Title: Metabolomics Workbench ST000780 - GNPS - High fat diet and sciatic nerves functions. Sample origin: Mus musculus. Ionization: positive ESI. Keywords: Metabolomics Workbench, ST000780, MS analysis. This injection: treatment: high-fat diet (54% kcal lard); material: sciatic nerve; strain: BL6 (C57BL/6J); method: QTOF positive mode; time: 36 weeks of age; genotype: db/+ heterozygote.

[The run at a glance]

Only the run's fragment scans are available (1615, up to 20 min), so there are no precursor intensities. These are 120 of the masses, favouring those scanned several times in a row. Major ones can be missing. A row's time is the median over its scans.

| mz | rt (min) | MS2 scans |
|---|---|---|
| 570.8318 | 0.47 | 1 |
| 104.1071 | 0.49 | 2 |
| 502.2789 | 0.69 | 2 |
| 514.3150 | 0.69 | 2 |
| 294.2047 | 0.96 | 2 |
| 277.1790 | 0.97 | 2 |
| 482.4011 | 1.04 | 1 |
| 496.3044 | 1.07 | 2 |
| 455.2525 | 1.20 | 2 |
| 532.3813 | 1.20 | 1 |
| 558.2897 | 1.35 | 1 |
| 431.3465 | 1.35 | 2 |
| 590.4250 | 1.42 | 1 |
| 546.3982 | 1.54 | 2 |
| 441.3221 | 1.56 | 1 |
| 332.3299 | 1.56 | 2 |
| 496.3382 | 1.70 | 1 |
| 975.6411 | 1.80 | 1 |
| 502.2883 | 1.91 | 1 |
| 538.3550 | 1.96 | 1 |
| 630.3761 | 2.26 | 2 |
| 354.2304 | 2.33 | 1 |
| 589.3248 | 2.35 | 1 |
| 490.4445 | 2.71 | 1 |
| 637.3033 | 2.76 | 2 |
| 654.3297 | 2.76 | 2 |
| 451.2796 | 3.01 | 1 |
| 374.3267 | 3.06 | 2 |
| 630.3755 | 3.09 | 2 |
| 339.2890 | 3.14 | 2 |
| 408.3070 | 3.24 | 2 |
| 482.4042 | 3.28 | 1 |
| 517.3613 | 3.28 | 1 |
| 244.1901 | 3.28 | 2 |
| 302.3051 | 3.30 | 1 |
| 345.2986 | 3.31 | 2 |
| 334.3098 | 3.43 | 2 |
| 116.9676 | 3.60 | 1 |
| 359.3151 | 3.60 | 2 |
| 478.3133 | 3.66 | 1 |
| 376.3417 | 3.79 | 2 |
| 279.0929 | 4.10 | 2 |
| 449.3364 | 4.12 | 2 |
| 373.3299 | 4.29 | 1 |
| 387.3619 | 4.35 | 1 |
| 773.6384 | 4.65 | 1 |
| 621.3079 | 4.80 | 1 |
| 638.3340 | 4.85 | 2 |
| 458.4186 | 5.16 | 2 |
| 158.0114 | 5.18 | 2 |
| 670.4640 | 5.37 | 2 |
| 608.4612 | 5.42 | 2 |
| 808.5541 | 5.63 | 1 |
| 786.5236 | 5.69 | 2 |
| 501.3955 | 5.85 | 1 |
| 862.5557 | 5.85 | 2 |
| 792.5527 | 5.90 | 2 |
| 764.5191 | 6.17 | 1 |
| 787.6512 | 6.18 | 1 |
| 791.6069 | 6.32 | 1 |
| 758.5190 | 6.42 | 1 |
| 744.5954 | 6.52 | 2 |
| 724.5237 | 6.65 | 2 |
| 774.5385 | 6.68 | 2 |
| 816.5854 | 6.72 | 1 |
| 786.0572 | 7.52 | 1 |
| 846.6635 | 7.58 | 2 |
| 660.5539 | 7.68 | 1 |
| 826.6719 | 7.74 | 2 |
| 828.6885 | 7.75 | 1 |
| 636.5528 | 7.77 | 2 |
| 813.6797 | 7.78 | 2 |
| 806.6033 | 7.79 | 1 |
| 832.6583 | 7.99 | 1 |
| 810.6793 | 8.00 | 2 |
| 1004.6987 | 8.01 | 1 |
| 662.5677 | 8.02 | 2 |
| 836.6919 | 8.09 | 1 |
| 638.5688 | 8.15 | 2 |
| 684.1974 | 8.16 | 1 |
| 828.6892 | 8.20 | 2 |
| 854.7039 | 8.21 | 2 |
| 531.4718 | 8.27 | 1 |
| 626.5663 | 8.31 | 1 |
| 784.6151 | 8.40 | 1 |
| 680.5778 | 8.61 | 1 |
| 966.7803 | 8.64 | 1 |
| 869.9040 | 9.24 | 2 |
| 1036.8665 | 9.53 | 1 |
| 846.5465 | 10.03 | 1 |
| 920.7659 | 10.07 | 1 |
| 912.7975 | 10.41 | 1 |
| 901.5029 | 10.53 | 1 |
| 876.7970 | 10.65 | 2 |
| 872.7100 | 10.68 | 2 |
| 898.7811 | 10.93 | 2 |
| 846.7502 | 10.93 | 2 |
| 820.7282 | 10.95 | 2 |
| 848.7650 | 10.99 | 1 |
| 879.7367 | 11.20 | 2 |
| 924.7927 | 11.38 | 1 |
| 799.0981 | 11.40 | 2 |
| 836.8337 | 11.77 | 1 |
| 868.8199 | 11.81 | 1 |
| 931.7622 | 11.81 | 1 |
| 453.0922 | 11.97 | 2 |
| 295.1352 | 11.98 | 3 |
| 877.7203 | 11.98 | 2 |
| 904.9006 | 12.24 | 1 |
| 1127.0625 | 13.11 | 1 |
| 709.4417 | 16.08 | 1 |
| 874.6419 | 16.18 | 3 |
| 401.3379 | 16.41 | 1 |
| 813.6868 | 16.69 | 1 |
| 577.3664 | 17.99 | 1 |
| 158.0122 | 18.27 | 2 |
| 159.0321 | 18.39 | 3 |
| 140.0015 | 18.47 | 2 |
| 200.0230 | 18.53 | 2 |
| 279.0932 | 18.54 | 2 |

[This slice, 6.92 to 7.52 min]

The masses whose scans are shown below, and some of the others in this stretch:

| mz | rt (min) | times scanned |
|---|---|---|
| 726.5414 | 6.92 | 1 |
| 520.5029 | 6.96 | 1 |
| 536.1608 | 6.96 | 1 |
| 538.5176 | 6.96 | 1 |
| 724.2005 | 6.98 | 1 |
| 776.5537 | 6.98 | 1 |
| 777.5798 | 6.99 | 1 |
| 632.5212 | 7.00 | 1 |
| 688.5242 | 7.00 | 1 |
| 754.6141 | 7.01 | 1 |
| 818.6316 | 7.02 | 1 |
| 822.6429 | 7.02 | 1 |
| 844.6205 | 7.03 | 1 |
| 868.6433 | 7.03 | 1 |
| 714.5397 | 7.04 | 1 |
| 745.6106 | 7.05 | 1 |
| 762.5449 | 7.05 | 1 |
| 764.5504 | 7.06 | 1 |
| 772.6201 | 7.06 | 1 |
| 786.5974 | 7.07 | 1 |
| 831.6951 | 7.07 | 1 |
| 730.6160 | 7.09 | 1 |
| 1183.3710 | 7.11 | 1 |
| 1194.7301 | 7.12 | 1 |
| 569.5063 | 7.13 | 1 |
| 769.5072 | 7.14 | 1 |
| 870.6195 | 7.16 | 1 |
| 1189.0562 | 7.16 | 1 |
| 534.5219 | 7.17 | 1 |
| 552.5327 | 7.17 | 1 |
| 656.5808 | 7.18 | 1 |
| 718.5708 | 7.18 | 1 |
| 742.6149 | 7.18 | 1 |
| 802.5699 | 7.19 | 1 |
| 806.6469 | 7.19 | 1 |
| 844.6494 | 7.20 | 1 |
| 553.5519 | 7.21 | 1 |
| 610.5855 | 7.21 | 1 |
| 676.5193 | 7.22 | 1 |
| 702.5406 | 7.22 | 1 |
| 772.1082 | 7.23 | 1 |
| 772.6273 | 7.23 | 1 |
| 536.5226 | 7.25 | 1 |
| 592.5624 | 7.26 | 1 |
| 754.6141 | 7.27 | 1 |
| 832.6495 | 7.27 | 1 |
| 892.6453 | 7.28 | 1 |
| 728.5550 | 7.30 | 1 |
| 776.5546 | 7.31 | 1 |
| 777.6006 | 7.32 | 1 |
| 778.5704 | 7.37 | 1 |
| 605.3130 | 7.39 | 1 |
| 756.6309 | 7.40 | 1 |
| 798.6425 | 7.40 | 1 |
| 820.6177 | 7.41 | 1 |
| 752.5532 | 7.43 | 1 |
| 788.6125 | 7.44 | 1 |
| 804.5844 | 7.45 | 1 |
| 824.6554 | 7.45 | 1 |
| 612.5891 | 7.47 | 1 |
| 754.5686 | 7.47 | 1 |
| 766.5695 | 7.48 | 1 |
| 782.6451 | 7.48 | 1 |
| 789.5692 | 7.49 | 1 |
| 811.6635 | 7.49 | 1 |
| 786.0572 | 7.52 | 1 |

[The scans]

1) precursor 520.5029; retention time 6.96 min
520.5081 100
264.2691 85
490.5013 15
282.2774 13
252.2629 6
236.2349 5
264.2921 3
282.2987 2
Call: Probably Cer 34:1;O2, C34H67NO3, as [M+H-H2O]+.
Peak formulas, by exact mass:
- m/z 520.5081 precursor
- m/z 490.5013 C33H64NO+ loss of CH2O
- m/z 282.2774 C18H36NO+
- m/z 264.2691 C18H34N+

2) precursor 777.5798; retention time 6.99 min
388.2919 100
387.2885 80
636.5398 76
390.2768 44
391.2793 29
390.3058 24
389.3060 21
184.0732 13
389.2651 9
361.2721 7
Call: Ion formula C44H82NaO9+; adduct and structure open. Another ion of the same compound would help confirm this.

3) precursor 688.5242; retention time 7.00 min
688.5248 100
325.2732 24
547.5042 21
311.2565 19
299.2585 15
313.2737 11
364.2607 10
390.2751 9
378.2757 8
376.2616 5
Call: Likely formula C38H74NO7P ([M+H]+, ion C38H75NO7P+). Likely class: Glycerophospholipids.
Peak formulas, by exact mass:
- m/z 688.5248 precursor
- m/z 390.2751 C20H41NO4P+
- m/z 378.2757 C19H41NO4P+
- m/z 364.2607 C18H39NO4P+
- m/z 325.2732 C20H37O3+
- m/z 313.2737 C19H37O3+
- m/z 311.2565 C19H35O3+
- m/z 299.2585 C18H35O3+

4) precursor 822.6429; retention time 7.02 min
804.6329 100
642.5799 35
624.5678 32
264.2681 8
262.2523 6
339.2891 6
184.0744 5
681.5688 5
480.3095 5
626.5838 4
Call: Lipid HexCer 42:4;O3 (C48H87NO9, [M+H]+); chains and positions are not fixed.
Peak formulas, by exact mass:
- m/z 804.6329 C48H86NO8+ loss of H2O
- m/z 681.5688 C41H77O7+ loss of C7H11NO2
- m/z 339.2891 C21H39O3+
- m/z 264.2681 C18H34N+
- m/z 262.2523 C18H32N+

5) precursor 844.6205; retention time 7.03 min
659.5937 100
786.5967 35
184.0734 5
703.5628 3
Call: Appears at about the same time as scan 4, and the two masses fit one molecule, C48H87NO9, as [M+H]+ there and [M+Na]+ here. Lipid HexCer 42:4;O3 (C48H87NO9, [M+Na]+); chains and positions are not fixed. Another ion of the same compound would help confirm this.

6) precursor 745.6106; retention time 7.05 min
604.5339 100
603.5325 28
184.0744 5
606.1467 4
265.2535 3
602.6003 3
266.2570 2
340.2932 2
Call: Tentatively the lipid PE-Cer 40:1;O2 (C42H85N2O6P, [M+H]+).
Peak formulas, by exact mass:
- m/z 184.0744 C5H15NO4P+

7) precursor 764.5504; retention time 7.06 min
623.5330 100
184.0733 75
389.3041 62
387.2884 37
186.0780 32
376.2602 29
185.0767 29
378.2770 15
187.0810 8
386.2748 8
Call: Ion formula C44H79NO7P+; adduct and structure open. Likely class: Glycerophospholipids.
Peak formulas, by exact mass:
- m/z 389.3041 C25H41O3+
- m/z 387.2884 C25H39O3+
- m/z 376.2602 C19H39NO4P+
- m/z 184.0733 C5H15NO4P+

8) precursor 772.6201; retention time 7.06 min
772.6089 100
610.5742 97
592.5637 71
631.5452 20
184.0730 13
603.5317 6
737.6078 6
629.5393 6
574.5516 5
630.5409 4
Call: Likely formula C44H85NO9 ([M+H]+, ion C44H86NO9+). Likely class: Sphingolipids.
Peak formulas, by exact mass:
- m/z 629.5393 C37H73O7+ loss of C7H13NO2
- m/z 610.5742 C38H76NO4+ loss of C6H10O5
- m/z 592.5637 C38H74NO3+ loss of C6H12O6

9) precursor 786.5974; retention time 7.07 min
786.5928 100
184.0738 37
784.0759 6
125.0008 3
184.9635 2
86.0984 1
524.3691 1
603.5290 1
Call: [M+H]+ of PC 36:2, C44H84NO8P (rule-based lipid annotation).
Peak formulas, by exact mass:
- m/z 786.5928 precursor
- m/z 184.0738 C5H15NO4P+
- m/z 125.0008 C2H6O4P+

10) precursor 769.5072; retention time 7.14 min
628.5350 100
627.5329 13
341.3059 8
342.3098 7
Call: Tentative composition C44H75NaO7P+. Another ion of the same compound would help confirm this.
Peak formulas, by exact mass:
- m/z 341.3059 C21H41O3+

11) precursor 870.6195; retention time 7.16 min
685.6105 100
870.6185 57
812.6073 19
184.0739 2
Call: Level 3: PS 42:3 | C48H88NO10P | [M+H]+. Only the total of carbons and double bonds is known.

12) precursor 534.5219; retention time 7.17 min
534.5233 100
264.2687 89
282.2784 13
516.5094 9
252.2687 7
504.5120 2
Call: Ion formula C35H68NO2+; adduct and structure open. Likely class: Sphingolipids.
Peak formulas, by exact mass:
- m/z 534.5233 precursor
- m/z 282.2784 C18H36NO+
- m/z 264.2687 C18H34N+
- m/z 252.2687 C17H34N+

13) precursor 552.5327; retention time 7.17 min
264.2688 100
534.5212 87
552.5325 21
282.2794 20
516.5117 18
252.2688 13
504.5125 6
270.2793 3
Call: Fragments are those of a ceramide. Mass fits Cer 18:1;O2/17:0, C35H69NO3, as [M+H]+.
Peak formulas, by exact mass:
- m/z 552.5325 precursor
- m/z 534.5212 C35H68NO2+ loss of H2O
- m/z 516.5117 C35H66NO+ loss of 2 H2O
- m/z 504.5125 C34H66NO+ loss of CH4O2
- m/z 282.2794 C18H36NO+
- m/z 264.2688 C18H34N+
- m/z 252.2688 C17H34N+

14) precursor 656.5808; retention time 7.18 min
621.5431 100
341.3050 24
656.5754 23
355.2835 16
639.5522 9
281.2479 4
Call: Tentative composition C39H78NO6+.
Peak formulas, by exact mass:
- m/z 656.5754 precursor
- m/z 639.5522 C39H75O6+ loss of NH3
- m/z 621.5431 C39H73O5+ loss of H2O + NH3
- m/z 355.2835 C21H39O4+
- m/z 341.3050 C21H41O3+

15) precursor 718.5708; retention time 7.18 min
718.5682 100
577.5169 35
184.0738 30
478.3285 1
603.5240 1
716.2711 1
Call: Level 3: PC O-32:1 | C40H80NO7P | [M+H]+.
Peak formulas, by exact mass:
- m/z 718.5682 precursor
- m/z 577.5169 C37H69O4+
- m/z 184.0738 C5H15NO4P+

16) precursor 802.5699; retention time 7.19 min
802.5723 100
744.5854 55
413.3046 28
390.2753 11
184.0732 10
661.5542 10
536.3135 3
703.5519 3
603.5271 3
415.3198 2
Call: Ion formula C47H81NO7P+; adduct and structure open. Likely class: Glycerophospholipids.
Peak formulas, by exact mass:
- m/z 802.5723 precursor
- m/z 536.3135 C29H47NO6P+
- m/z 415.3198 C27H43O3+
- m/z 390.2753 C20H41NO4P+
- m/z 184.0732 C5H15NO4P+

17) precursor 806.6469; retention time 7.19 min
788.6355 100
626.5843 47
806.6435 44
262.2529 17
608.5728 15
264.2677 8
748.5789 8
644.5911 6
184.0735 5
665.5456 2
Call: Likely formula C48H87NO8 ([M+H]+, ion C48H88NO8+). Likely class: Sphingolipids.
Peak formulas, by exact mass:
- m/z 806.6435 precursor
- m/z 788.6355 C48H86NO7+ loss of H2O
- m/z 264.2677 C18H34N+
- m/z 262.2529 C18H32N+

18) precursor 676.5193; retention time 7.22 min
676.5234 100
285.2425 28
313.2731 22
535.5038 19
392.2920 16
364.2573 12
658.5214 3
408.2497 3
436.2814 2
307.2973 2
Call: Likely formula C37H74NO7P ([M+H]+, ion C37H75NO7P+). Likely class: Glycerophospholipids.
Peak formulas, by exact mass:
- m/z 676.5234 precursor
- m/z 658.5214 C37H73NO6P+ loss of H2O
- m/z 436.2814 C21H43NO6P+
- m/z 408.2497 C19H39NO6P+
- m/z 392.2920 C20H43NO4P+
- m/z 313.2731 C19H37O3+
- m/z 285.2425 C17H33O3+

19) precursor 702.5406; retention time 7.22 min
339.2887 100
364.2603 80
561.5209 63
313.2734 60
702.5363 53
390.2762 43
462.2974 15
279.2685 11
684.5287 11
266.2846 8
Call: C39H76NO7P, [M+H]+: PE O-34:2 or an isomer (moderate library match). (ether phosphatidylethanolamine).
Peak formulas, by exact mass:
- m/z 702.5363 precursor
- m/z 684.5287 C39H75NO6P+ loss of H2O
- m/z 462.2974 C23H45NO6P+
- m/z 364.2603 C18H39NO4P+
- m/z 339.2887 C21H39O3+
- m/z 313.2734 C19H37O3+
- m/z 279.2685 C19H35O+
- m/z 266.2846 C18H36N+

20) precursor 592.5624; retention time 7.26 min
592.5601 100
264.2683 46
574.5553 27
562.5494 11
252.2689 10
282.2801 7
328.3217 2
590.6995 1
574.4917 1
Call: Cer 18:1;O2/20:1, C38H73NO3, [M+H]+; ceramide by its class-specific fragments.
Peak formulas, by exact mass:
- m/z 592.5601 precursor
- m/z 574.5553 C38H72NO2+ loss of H2O
- m/z 328.3217 C20H42NO2+
- m/z 282.2801 C18H36NO+
- m/z 264.2683 C18H34N+
- m/z 252.2689 C17H34N+

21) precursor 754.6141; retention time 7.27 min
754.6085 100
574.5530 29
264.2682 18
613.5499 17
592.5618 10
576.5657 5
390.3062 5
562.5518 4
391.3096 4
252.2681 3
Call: Level 3: HexCer 18:1;O2/20:1 | C44H83NO8 | [M+H]+.
Peak formulas, by exact mass:
- m/z 592.5618 C42H72O+•
- m/z 576.5657 C42H72+•
- m/z 574.5530 C38H72NO2+ loss of C6H12O6
- m/z 562.5518 C41H70+•
- m/z 391.3096 C24H41NO3+•
- m/z 264.2682 C18H34N+
- m/z 252.2681 C17H34N+

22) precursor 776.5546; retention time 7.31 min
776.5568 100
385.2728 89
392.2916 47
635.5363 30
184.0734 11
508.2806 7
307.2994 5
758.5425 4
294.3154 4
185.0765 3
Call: Ion formula C45H79NO7P+; adduct and structure open. Likely class: Glycerophospholipids.
Peak formulas, by exact mass:
- m/z 776.5568 precursor
- m/z 508.2806 C27H43NO6P+
- m/z 392.2916 C20H43NO4P+
- m/z 307.2994 C21H39O+
- m/z 294.3154 C20H40N+
- m/z 184.0734 C5H15NO4P+

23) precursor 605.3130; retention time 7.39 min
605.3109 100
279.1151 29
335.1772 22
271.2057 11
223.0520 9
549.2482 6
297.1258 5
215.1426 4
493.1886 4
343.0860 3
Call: C33H50O6P2, [M+H]+: Bis (2,4-di-tert-butylphenyl) pentaerythritol diphosphite or an isomer (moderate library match). c1(OP2OCC3(CO2)COP(Oc2ccc(C(C)(C)C)cc2C(C)(C)C)OC3)ccc(C(C)(C)C)cc1C(C)(C)C.
Peak formulas, by exact mass:
- m/z 605.3109 precursor
- m/z 271.2057 C19H27O+
- m/z 223.0520 C11H12O3P+
- m/z 215.1426 C15H19O+

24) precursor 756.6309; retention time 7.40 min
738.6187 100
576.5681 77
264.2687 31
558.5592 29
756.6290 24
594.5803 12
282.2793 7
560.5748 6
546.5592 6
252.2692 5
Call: hexosylceramide; HexCer 18:1;O2/20:0; C44H85NO8; [M+H]+.
Peak formulas, by exact mass:
- m/z 756.6290 precursor
- m/z 594.5803 C38H76NO3+ loss of C6H10O5
- m/z 576.5681 C38H74NO2+ loss of C6H12O6
- m/z 560.5748 C38H74NO+ loss of C6H12O7
- m/z 558.5592 C38H72NO+ loss of C6H14O7
- m/z 546.5592 C37H72NO+
- m/z 282.2793 C18H36NO+
- m/z 264.2687 C18H34N+
- m/z 252.2692 C17H34N+

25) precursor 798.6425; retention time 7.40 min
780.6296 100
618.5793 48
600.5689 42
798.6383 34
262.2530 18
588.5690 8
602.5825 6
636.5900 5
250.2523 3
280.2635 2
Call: Likely formula C46H87NO9 ([M+H]+, ion C46H88NO9+). Likely class: Sphingolipids.
Peak formulas, by exact mass:
- m/z 798.6383 precursor
- m/z 780.6296 C46H86NO8+ loss of H2O
- m/z 636.5900 C40H78NO4+ loss of C6H10O5
- m/z 618.5793 C40H76NO3+ loss of C6H12O6
- m/z 588.5690 C39H74NO2+
- m/z 262.2530 C18H32N+

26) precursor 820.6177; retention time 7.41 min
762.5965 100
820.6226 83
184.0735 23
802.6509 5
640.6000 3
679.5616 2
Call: Probably HexCer 40:2;O3, C46H87NO9, as [M+Na]+. Another ion of the same compound would help confirm this.

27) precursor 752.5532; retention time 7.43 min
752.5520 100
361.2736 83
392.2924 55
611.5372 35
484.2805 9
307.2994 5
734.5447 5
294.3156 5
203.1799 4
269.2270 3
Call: Tentative: PE O-38:5 (C43H78NO7P, [M+H]+). (ether phosphatidylethanolamine).
Peak formulas, by exact mass:
- m/z 752.5520 precursor
- m/z 734.5447 C43H77NO6P+ loss of H2O
- m/z 361.2736 C23H37O3+
- m/z 307.2994 C21H39O+
- m/z 294.3156 C20H40N+
- m/z 203.1799 C15H23+

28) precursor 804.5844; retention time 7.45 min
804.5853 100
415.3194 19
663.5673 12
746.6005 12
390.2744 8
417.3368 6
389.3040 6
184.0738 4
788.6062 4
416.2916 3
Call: Ion formula C47H83NO7P+; adduct and structure open. Likely class: Glycerophospholipids.
Peak formulas, by exact mass:
- m/z 804.5853 precursor
- m/z 746.6005 C46H83O5P+•
- m/z 417.3368 C27H45O3+
- m/z 416.2916 C22H43NO4P+
- m/z 415.3194 C27H43O3+
- m/z 390.2744 C20H41NO4P+
- m/z 389.3040 C25H41O3+
- m/z 184.0738 C5H15NO4P+

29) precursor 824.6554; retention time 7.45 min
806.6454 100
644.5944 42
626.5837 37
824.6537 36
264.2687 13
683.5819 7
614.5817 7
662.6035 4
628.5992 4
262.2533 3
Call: Likely formula C48H89NO9 ([M+H]+, ion C48H90NO9+). Likely class: Sphingolipids.
Peak formulas, by exact mass:
- m/z 824.6537 precursor
- m/z 806.6454 C48H88NO8+ loss of H2O
- m/z 683.5819 C41H79O7+ loss of C7H11NO2
- m/z 264.2687 C18H34N+

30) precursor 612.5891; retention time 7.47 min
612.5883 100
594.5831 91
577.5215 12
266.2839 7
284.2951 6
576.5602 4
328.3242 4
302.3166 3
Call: Likely formula C38H77NO4 ([M+H]+, ion C38H78NO4+). Likely class: Sphingolipids.
Peak formulas, by exact mass:
- m/z 612.5883 precursor
- m/z 594.5831 C38H76NO3+ loss of H2O
- m/z 284.2951 C18H38NO+
- m/z 266.2839 C18H36N+

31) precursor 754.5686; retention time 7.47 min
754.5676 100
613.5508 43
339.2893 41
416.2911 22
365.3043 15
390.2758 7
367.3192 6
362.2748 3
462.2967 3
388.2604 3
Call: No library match. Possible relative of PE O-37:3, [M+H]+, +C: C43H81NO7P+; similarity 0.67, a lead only. Ranked ion formulas (unconfirmed): C45H76N3O6+, score 0.10. Mass differences fit C2H8NO4P to 613.5508.

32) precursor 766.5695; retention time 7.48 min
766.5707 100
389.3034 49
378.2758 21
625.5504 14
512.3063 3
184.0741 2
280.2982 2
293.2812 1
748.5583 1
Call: Ion formula C44H81NO7P+; adduct and structure open. Likely class: Glycerophospholipids.
Peak formulas, by exact mass:
- m/z 766.5707 precursor
- m/z 389.3034 C25H41O3+
- m/z 378.2758 C19H41NO4P+
- m/z 184.0741 C5H15NO4P+

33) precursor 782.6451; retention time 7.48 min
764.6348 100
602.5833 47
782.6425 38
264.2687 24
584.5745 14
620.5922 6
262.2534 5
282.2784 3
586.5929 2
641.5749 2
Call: Likely formula C46H87NO8 ([M+H]+, ion C46H88NO8+). Likely class: Sphingolipids.
Peak formulas, by exact mass:
- m/z 782.6425 precursor
- m/z 764.6348 C46H86NO7+ loss of H2O
- m/z 602.5833 C40H76NO2+ loss of C6H12O6
- m/z 264.2687 C18H34N+
- m/z 262.2534 C18H32N+

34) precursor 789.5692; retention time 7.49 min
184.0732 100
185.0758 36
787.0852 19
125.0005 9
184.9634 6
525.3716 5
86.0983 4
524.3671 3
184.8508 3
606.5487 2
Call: Tentative composition C42H82N2O9P+.
Peak formulas, by exact mass:
- m/z 184.0732 C5H15NO4P+
- m/z 125.0005 C2H6O4P+

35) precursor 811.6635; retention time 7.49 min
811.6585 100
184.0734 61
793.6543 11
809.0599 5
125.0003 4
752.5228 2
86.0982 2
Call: Lipid: SM 42:3;O2 (C47H91N2O6P, [M+H]+).
Peak formulas, by exact mass:
- m/z 793.6543 C47H90N2O5P+ loss of H2O
- m/z 184.0734 C5H15NO4P+
- m/z 125.0003 C2H6O4P+

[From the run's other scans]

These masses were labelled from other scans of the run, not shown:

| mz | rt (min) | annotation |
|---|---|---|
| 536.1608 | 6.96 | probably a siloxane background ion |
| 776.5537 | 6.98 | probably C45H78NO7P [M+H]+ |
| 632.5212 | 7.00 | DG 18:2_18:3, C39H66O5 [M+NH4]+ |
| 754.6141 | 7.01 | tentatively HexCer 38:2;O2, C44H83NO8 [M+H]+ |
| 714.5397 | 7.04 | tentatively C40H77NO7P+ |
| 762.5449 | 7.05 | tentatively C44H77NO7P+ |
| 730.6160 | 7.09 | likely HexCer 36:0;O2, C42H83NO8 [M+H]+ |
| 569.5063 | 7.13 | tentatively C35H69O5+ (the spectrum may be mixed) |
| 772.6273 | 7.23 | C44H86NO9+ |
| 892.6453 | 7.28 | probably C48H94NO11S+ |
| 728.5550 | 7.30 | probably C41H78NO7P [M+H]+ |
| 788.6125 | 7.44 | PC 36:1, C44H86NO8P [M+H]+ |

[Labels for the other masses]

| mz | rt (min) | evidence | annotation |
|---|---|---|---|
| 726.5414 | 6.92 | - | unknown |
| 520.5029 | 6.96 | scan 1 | likely Cer 34:1;O2, C34H67NO3 [M+H-H2O]+ |
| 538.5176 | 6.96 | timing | probably [M+H]+ of the molecule that gives 520.5029 (likely Cer 34:1;O2) |
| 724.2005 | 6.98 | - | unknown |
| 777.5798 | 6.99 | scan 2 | probably C44H82NaO9+ |
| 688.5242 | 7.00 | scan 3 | probably C38H74NO7P [M+H]+ |
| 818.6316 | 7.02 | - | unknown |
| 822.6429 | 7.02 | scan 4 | HexCer 42:4;O3, C48H87NO9 [M+H]+ |
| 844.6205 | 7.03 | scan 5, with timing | probably [M+Na]+ of the molecule that gives 822.6429 (HexCer 42:4;O3) |
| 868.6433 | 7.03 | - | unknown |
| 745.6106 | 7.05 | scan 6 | tentatively PE-Cer 40:1;O2, C42H85N2O6P [M+H]+ |
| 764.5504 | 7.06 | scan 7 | C44H79NO7P+ |
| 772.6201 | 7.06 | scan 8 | probably C44H85NO9 [M+H]+ |
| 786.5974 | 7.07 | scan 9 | PC 36:2, C44H84NO8P [M+H]+ |
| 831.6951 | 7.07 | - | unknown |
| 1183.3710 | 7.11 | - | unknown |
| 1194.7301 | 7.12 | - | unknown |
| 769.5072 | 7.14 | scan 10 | tentatively C44H75NaO7P+ |
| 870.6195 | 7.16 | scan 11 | PS 42:3, C48H88NO10P [M+H]+ |
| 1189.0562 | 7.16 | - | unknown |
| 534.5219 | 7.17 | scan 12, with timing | probably [M+H-H2O]+ of the molecule that gives 552.5327 (Cer 18:1;O2/17:0) |
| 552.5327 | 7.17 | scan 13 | Cer 18:1;O2/17:0, C35H69NO3 [M+H]+ |
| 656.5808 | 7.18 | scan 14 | tentatively C39H78NO6+ |
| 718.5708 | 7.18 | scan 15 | PC O-32:1, C40H80NO7P [M+H]+ |
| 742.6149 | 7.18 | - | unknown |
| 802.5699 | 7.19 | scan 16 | C47H81NO7P+ |
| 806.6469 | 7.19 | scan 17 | probably C48H87NO8 [M+H]+ |
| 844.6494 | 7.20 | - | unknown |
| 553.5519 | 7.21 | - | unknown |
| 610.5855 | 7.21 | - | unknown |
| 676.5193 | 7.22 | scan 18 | probably C37H74NO7P [M+H]+ |
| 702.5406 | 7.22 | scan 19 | tentatively PE O-34:2 or an isomer, C39H76NO7P [M+H]+ |
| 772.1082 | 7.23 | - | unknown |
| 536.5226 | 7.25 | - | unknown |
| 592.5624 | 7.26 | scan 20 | Cer 18:1;O2/20:1, C38H73NO3 [M+H]+ |
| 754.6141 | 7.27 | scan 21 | HexCer 18:1;O2/20:1, C44H83NO8 [M+H]+ |
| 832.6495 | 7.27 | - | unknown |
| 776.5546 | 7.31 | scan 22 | C45H79NO7P+ |
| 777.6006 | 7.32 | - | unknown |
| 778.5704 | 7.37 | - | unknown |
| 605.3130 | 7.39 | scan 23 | tentatively Bis (2,4-di-tert-butylphenyl) pentaerythritol diphosphite or an isomer, C33H50O6P2 [M+H]+, usually a lab contaminant |
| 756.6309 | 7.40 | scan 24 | HexCer 18:1;O2/20:0, C44H85NO8 [M+H]+ |
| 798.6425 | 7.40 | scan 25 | probably C46H87NO9 [M+H]+ |
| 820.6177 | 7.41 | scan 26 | likely HexCer 40:2;O3, C46H87NO9 [M+Na]+ |
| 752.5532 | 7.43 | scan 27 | tentatively PE O-38:5 or an isomer, C43H78NO7P [M+H]+ |
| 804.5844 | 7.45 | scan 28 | C47H83NO7P+ |
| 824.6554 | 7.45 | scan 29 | probably C48H89NO9 [M+H]+ |
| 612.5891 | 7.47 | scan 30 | probably C38H77NO4 [M+H]+ |
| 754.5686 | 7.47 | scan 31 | unknown |
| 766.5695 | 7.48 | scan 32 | C44H81NO7P+ |
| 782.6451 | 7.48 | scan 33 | probably C46H87NO8 [M+H]+ |
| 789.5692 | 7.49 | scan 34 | tentatively C42H82N2O9P+ |
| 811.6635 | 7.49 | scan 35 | SM 42:3;O2, C47H91N2O6P [M+H]+ |
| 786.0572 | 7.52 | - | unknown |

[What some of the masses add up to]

- At 6.96 min, 2 masses probably come from one molecule, likely Cer 34:1;O2 (C34H67NO3): 520.5029 [M+H-H2O]+ and 538.5176 [M+H]+.
- At 7.02 min, 2 masses probably come from one molecule, HexCer 42:4;O3 (C48H87NO9): 822.6429 [M+H]+ and 844.6205 [M+Na]+.
- At 7.17 min, 2 masses probably come from one molecule, Cer 18:1;O2/17:0 (C35H69NO3): 552.5327 [M+H]+ and 534.5219 [M+H-H2O]+.